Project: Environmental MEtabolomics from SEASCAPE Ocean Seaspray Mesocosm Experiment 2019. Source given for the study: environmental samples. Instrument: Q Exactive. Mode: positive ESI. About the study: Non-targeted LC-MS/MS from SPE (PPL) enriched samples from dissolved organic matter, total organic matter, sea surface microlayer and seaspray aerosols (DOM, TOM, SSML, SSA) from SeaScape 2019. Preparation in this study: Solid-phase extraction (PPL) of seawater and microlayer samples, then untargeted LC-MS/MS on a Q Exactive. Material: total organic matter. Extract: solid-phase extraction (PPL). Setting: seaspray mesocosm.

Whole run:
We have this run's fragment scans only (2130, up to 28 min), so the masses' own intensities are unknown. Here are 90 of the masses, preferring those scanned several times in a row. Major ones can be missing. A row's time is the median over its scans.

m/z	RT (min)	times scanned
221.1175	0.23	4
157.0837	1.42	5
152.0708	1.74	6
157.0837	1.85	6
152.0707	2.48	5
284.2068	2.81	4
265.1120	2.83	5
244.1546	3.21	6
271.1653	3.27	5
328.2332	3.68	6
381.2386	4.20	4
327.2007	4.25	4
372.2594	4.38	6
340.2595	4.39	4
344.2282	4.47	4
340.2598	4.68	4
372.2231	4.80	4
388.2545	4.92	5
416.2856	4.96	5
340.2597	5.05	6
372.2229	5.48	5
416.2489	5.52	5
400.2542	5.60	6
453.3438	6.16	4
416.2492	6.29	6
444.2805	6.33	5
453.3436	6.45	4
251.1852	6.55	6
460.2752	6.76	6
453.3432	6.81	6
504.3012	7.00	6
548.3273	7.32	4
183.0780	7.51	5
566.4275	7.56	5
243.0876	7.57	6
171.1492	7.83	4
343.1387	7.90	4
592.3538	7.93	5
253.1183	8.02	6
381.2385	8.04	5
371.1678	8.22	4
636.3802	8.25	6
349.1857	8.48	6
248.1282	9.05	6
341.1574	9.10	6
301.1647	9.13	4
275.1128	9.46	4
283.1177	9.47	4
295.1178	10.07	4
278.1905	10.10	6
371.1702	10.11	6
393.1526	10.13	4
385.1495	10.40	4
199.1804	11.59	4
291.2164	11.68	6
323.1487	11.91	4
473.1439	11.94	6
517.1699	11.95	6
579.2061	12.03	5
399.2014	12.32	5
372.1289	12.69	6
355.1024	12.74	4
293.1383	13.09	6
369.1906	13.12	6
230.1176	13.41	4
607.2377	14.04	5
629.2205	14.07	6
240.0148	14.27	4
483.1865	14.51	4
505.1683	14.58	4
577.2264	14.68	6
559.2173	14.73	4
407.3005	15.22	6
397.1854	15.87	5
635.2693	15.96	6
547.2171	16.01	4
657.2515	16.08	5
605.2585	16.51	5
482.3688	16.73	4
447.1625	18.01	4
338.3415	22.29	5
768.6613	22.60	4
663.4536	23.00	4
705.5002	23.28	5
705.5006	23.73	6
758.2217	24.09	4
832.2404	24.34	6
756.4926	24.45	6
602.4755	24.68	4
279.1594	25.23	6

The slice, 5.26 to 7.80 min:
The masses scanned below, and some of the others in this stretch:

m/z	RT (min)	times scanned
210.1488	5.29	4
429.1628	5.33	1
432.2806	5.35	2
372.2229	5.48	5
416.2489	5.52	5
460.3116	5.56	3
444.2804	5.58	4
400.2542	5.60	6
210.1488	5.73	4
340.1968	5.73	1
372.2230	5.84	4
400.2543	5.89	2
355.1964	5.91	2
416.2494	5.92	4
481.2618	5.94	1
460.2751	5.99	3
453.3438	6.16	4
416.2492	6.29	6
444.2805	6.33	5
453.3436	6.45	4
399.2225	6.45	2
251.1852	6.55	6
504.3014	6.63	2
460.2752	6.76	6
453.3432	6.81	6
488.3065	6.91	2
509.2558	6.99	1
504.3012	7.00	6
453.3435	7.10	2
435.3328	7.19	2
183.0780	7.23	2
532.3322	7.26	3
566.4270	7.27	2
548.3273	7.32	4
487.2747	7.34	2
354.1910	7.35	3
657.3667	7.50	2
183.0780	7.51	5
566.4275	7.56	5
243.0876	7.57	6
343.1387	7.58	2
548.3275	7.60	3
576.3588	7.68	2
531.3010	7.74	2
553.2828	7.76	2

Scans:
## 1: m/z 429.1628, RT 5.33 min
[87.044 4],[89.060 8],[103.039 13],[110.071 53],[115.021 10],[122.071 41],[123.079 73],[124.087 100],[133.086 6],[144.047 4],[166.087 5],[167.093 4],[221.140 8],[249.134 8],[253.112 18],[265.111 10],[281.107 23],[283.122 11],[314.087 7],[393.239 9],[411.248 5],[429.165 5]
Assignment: Formula candidates: C18H29N4O4S2+ 0.16. By mass alone: 166.087 C9H12NO2+, 133.086 C6H13O3+, 124.087 C6H10N3+, 122.071 C6H8N3+, 110.071 C5H8N3+, 103.039 C4H7O3+, 89.060 C4H9O2+. Commonly read as 110.071 (histidine immonium), though other structures fit.

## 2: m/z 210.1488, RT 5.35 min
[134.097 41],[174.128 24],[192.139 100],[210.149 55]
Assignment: Likely 1-[N-(2-hydroxypropyl)anilino]propan-2-ol, CC(O)CN(CC(C)O)c1ccccc1 (C12H19NO2, [M+H]+). Estimated probability 0.71.
Peak assignments:
- 134.097 C9H12N+ (C3H8O2 lost)
- 174.128 C12H16N+ (2 H2O lost)
- 192.139 C12H18NO+ (H2O lost)
- 210.149 C12H20NO2+ precursor
Ranked candidates for C12H19NO2 [M+H]+:
- 71% 1-[N-(2-hydroxypropyl)anilino]propan-2-ol, CC(O)CN(CC(C)O)c1ccccc1
- 4% 1-[2-(2-hydroxypropylamino)phenyl]propan-2-ol, CC(O)CNc1ccccc1CC(C)O
- 25% none of these

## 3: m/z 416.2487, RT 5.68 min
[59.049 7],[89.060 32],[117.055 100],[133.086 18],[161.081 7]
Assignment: Likely COC(=O)COCCOCCOCCOCCOCCOCCOCCO (C17H34O10, [M+NH4]+). Estimated probability 0.70.
Peak assignments:
- 59.049 C3H7O+
- 89.060 C4H9O2+ (*CCOCCO)
- 117.055 C5H9O3+
- 133.086 C6H13O3+ (*CCOCCOCCO)
- 161.081 C7H13O4+
Ranked candidates for C17H34O10 [M+NH4]+:
- 70% COC(=O)COCCOCCOCCOCCOCCOCCOCCO
- 4% O=C(O)CCOCCOCCOCCOCCOCCOCCOCCO
- 26% none of these

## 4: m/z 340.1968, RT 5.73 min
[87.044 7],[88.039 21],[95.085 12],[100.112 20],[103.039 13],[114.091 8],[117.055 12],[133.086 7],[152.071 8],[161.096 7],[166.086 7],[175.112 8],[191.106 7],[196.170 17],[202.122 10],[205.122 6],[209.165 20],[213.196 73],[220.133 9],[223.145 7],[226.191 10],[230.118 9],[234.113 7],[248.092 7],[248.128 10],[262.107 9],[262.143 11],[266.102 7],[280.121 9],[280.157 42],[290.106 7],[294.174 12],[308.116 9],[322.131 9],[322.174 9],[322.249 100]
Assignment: By mass alone: 133.086 C6H13O3+, 117.055 C5H9O3+, 114.091 C6H12NO+, 103.039 C4H7O3+, 100.112 C6H14N+, 95.085 C7H11+, 88.039 C3H6NO2+, 87.044 C4H7O2+.

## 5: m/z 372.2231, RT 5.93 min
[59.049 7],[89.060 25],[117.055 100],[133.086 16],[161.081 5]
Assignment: Likely COC(=O)COCCOCCOCCOCCOCCOCCO (C15H30O9, [M+NH4]+). Estimated probability 0.73. Class: Carboxylic acids and derivatives.
Peak assignments:
- 59.049 C3H7O+
- 89.060 C4H9O2+ (*CCOCCO)
- 117.055 C5H9O3+
- 133.086 C6H13O3+ (*CCOCCOCCO)
- 161.081 C7H13O4+
Ranked candidates for C15H30O9 [M+NH4]+:
- 73% COC(=O)COCCOCCOCCOCCOCCOCCO
- 5% O=C(O)CCOCCOCCOCCOCCOCCOCCO
- 22% none of these

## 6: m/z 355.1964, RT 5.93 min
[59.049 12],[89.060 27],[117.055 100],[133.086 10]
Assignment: Elutes with scan 5, and together they fit one molecule, C15H30O9, as [M+NH4]+ there and [M+H]+ here. [M+H]+ of C15H30O9; best candidate, uncertain: COC(=O)COCCOCCOCCOCCOCCOCCO. Estimated probability 0.62.
Peak assignments:
- 59.049 C3H7O+
- 89.060 C4H9O2+
- 117.055 C5H9O3+
- 133.086 C6H13O3+
Ranked candidates for C15H30O9 [M+H]+:
- 62% COC(=O)COCCOCCOCCOCCOCCOCCO
- 38% none of these

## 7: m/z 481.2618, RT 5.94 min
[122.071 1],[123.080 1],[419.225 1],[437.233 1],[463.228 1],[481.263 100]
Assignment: Tentative composition C20H42NaO11+. This scan alone may not settle the call.

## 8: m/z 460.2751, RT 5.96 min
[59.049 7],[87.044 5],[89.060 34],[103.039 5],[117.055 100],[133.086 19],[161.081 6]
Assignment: Likely COC(=O)COCCOCCOCCOCCOCCOCCOCCOCCO (C19H38O11, [M+NH4]+). Estimated probability 0.73.
Peak assignments:
- 59.049 C3H7O+
- 87.044 C4H7O2+
- 89.060 C4H9O2+ (*CCOCCO)
- 103.039 C4H7O3+
- 117.055 C5H9O3+
- 133.086 C6H13O3+ (*CCOCCOCCO)
- 161.081 C7H13O4+
Ranked candidates for C19H38O11 [M+NH4]+:
- 73% COC(=O)COCCOCCOCCOCCOCCOCCOCCOCCO
- 5% O=C(O)CCOCCOCCOCCOCCOCCOCCOCCOCCO
- 22% none of these

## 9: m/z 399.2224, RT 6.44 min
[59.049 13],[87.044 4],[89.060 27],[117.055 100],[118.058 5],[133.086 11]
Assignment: [M+H]+ of C17H34O10; best candidate, uncertain: COC(=O)COCCOCCOCCOCCOCCOCCOCCO. Estimated probability 0.60.
Peak assignments:
- 59.049 C3H7O+
- 87.044 C4H7O2+
- 89.060 C4H9O2+
- 117.055 C5H9O3+
- 133.086 C6H13O3+
Ranked candidates for C17H34O10 [M+H]+:
- 60% COC(=O)COCCOCCOCCOCCOCCOCCOCCO
- 5% O=C(O)CCOCCOCCOCCOCCOCCOCCOCCO
- 35% none of these

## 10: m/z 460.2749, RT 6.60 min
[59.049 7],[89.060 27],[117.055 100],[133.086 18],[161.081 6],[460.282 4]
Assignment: Likely COC(=O)COCCOCCOCCOCCOCCOCCOCCOCCO (C19H38O11, [M+NH4]+). Estimated probability 0.73.
Peak assignments:
- 59.049 C3H7O+
- 89.060 C4H9O2+ (*CCOCCO)
- 117.055 C5H9O3+
- 133.086 C6H13O3+ (*CCOCCOCCO)
- 161.081 C7H13O4+
Ranked candidates for C19H38O11 [M+NH4]+:
- 73% COC(=O)COCCOCCOCCOCCOCCOCCOCCOCCO
- 5% O=C(O)CCOCCOCCOCCOCCOCCOCCOCCOCCO
- 22% none of these

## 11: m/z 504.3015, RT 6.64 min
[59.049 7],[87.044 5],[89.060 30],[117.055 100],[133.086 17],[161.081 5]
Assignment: Likely COC(=O)COCCOCCOCCOCCOCCOCCOCCOCCOCCO (C21H42O12, [M+NH4]+). Estimated probability 0.79.
Peak assignments:
- 59.049 C3H7O+
- 87.044 C4H7O2+
- 89.060 C4H9O2+ (*CCOCCO)
- 117.055 C5H9O3+
- 133.086 C6H13O3+ (*CCOCCOCCO)
- 161.081 C7H13O4+
Ranked candidates for C21H42O12 [M+NH4]+:
- 79% COC(=O)COCCOCCOCCOCCOCCOCCOCCOCCOCCO
- 21% none of these

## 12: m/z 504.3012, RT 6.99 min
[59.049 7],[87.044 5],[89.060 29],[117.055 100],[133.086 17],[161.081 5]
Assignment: Likely COC(=O)COCCOCCOCCOCCOCCOCCOCCOCCOCCO (C21H42O12, [M+NH4]+). Estimated probability 0.79. Class: Carboxylic acids and derivatives.
Peak assignments:
- 59.049 C3H7O+
- 87.044 C4H7O2+
- 89.060 C4H9O2+ (*CCOCCO)
- 117.055 C5H9O3+
- 133.086 C6H13O3+ (*CCOCCOCCO)
- 161.081 C7H13O4+
Ranked candidates for C21H42O12 [M+NH4]+:
- 79% COC(=O)COCCOCCOCCOCCOCCOCCOCCOCCOCCO
- 21% none of these

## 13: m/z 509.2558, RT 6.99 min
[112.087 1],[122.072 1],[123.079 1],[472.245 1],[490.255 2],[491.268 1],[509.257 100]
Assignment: Elutes with scan 12, and together they fit one molecule, C21H42O12, as [M+NH4]+ there and [M+Na]+ here. That would make the ion C21H42NaO12+.

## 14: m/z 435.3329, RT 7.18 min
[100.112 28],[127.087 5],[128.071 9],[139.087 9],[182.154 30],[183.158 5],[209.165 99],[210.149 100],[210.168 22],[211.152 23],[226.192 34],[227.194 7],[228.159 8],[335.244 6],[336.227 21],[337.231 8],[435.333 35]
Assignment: Ion C24H43N4O3+, likely [M+H]+ of C24H42N4O3; structure open. Estimated probability 0.75.
Peak assignments:
- 100.112 C6H14N+
- 127.087 C6H11N2O+
- 128.071 C6H10NO2+
- 139.087 C7H11N2O+
- 182.154 C11H20NO+
- 209.165 C12H21N2O+
- 210.149 C12H20NO2+
- 226.192 C12H24N3O+
- 228.159 C12H22NO3+
- 335.244 C18H31N4O2+
- 435.333 C24H43N4O3+ precursor

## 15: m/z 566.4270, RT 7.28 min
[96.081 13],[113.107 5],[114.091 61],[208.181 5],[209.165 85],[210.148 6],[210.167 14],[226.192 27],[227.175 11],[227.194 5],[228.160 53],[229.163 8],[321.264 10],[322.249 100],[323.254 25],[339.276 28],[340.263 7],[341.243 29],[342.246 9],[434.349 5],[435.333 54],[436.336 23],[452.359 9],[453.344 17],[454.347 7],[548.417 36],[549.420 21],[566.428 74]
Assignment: Tentative composition C30H56N5O5+. Estimated probability 0.64.
Peak assignments:
- 96.081 C6H10N+
- 113.107 C6H13N2+
- 114.091 C6H12NO+
- 208.181 C12H22N3+
- 209.165 C12H21N2O+
- 210.148 C12H20NO2+
- 226.192 C12H24N3O+
- 227.175 C12H23N2O2+
- 228.160 C12H22NO3+
- 322.249 C18H32N3O2+
- 339.276 C18H35N4O2+
- 341.243 C18H33N2O4+
- 434.349 C24H44N5O2+
- 435.333 C24H43N4O3+
- 452.359 C24H46N5O3+
- 453.344 C24H45N4O4+
- 548.417 C30H54N5O4+ (H2O lost)
- 566.428 C30H56N5O5+ precursor
Ranked candidates for C30H55N5O5 [M+H]+:
- 11% O=C1CCCCCNC(=O)CCCCCNC(=O)CCCCCNC(=O)CCCCCNC(=O)CCCCCN1
- 7% N#CCCCCCNC(=O)CCCCCNC(=O)CCCCCNC(=O)CCCCCNC(=O)CCCCCO (in silico)
- 82% none of these

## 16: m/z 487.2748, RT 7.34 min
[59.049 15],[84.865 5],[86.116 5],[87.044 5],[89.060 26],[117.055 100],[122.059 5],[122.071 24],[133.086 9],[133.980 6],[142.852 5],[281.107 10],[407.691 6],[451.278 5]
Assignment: Tentative composition C21H43O12+. This ion alone may not settle the call. Estimated probability 0.82.
Peak assignments:
- 59.049 C3H7O+
- 87.044 C4H7O2+
- 89.060 C4H9O2+
- 117.055 C5H9O3+
- 133.086 C6H13O3+

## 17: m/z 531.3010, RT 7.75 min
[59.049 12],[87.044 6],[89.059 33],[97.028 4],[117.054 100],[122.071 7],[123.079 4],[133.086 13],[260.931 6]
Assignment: [M+H]+ of C23H46O13; best candidate, uncertain: COC(=O)COCCOCCOCCOCCOCCOCCOCCOCCOCCOCCO. Estimated probability 0.67.
Peak assignments:
- 59.049 C3H7O+
- 87.044 C4H7O2+
- 89.059 C4H9O2+
- 97.028 C5H5O2+
- 117.054 C5H9O3+
- 133.086 C6H13O3+
Ranked candidates for C23H46O13 [M+H]+:
- 67% COC(=O)COCCOCCOCCOCCOCCOCCOCCOCCOCCOCCO
- 3% O=C(O)CCOCCOCCOCCOCCOCCOCCOCCOCCOCCOCCO
- 30% none of these

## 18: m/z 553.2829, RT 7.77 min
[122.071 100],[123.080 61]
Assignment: Appears at about the same time as scan 17, and the two masses fit one molecule, C23H46O13, as [M+H]+ there and [M+Na]+ here. [M+Na]+ of C23H46O13; best candidate, uncertain: COC(=O)COCCOCCOCCOCCOCCOCCOCCOCCOCCOCCO. This ion alone may not settle the call. Estimated probability 0.62.
Peak assignments:
- 123.080 C8H11O+

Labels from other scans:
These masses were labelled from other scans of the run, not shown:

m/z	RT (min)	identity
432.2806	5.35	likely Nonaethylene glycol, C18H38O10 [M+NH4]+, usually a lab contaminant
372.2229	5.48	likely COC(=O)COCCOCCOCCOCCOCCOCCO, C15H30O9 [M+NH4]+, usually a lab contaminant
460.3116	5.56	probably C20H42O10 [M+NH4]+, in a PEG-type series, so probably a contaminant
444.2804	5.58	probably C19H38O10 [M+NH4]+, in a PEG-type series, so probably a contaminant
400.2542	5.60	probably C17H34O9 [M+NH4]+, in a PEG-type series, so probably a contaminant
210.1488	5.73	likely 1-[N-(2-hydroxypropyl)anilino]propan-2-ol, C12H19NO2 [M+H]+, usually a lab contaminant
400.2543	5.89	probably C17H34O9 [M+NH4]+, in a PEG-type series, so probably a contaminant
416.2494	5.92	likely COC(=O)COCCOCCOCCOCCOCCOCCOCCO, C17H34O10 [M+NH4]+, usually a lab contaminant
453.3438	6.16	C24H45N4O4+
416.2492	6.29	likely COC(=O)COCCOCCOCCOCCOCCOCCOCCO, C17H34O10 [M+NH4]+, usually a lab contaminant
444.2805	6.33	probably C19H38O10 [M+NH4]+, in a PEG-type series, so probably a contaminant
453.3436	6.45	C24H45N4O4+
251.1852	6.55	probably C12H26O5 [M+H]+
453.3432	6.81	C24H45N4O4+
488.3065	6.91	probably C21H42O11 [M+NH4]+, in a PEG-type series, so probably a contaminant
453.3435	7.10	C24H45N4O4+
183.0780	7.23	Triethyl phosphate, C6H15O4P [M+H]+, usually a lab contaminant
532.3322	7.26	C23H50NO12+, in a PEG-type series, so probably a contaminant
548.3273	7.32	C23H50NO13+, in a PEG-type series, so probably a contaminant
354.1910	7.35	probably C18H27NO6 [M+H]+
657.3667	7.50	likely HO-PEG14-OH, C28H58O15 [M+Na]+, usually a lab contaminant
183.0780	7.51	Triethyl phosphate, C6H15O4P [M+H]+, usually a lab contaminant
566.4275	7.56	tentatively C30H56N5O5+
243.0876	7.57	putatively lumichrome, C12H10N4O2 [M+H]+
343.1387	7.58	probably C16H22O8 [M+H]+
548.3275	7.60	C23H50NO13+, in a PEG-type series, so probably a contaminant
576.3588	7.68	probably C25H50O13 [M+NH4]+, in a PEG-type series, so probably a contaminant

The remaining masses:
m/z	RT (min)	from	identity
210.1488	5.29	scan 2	likely 1-[N-(2-hydroxypropyl)anilino]propan-2-ol, C12H19NO2 [M+H]+, usually a lab contaminant
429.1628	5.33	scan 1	unlabelled
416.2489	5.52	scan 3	likely COC(=O)COCCOCCOCCOCCOCCOCCOCCO, C17H34O10 [M+NH4]+, usually a lab contaminant
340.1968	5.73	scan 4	unlabelled
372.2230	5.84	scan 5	likely COC(=O)COCCOCCOCCOCCOCCOCCO, C15H30O9 [M+NH4]+, usually a lab contaminant
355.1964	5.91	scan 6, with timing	probably [M+H]+ of the molecule that gives 372.2230 (likely COC(=O)COCCOCCOCCOCCOCCOCCO), usually a lab contaminant
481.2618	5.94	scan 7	tentatively C20H42NaO11+
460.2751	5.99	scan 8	likely COC(=O)COCCOCCOCCOCCOCCOCCOCCOCCO, C19H38O11 [M+NH4]+, usually a lab contaminant
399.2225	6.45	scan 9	tentatively COC(=O)COCCOCCOCCOCCOCCOCCOCCO, C17H34O10 [M+H]+, usually a lab contaminant
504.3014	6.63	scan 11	likely COC(=O)COCCOCCOCCOCCOCCOCCOCCOCCOCCO, C21H42O12 [M+NH4]+, usually a lab contaminant
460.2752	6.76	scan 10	likely COC(=O)COCCOCCOCCOCCOCCOCCOCCOCCO, C19H38O11 [M+NH4]+, usually a lab contaminant
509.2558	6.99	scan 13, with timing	probably [M+Na]+ of the molecule that gives 504.3012 (likely COC(=O)COCCOCCOCCOCCOCCOCCOCCOCCOCCO), usually a lab contaminant
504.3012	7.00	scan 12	likely COC(=O)COCCOCCOCCOCCOCCOCCOCCOCCOCCO, C21H42O12 [M+NH4]+, usually a lab contaminant
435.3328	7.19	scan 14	probably C24H42N4O3 [M+H]+
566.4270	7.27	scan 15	tentatively C30H56N5O5+
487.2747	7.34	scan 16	tentatively C21H43O12+, in a PEG-type series, so probably a contaminant
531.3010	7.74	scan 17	tentatively COC(=O)COCCOCCOCCOCCOCCOCCOCCOCCOCCOCCO, C23H46O13 [M+H]+, usually a lab contaminant
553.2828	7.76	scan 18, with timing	probably [M+Na]+ of the molecule that gives 531.3010 (tentatively COC(=O)COCCOCCOCCOCCOCCOCCOCCOCCOCCOCCO), usually a lab contaminant

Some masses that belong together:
- At 5.84 min, 2 masses probably come from one molecule, likely COC(=O)COCCOCCOCCOCCOCCOCCO (C15H30O9), usually a lab contaminant: 372.2230 [M+NH4]+ and 355.1964 [M+H]+.
- At 7.00 min, 2 masses probably come from one molecule, likely COC(=O)COCCOCCOCCOCCOCCOCCOCCOCCOCCO (C21H42O12), usually a lab contaminant: 504.3012 [M+NH4]+ and 509.2558 [M+Na]+.
- At 7.74 min, 2 masses probably come from one molecule, tentatively COC(=O)COCCOCCOCCOCCOCCOCCOCCOCCOCCOCCO (C23H46O13), usually a lab contaminant: 531.3010 [M+H]+ and 553.2828 [M+Na]+.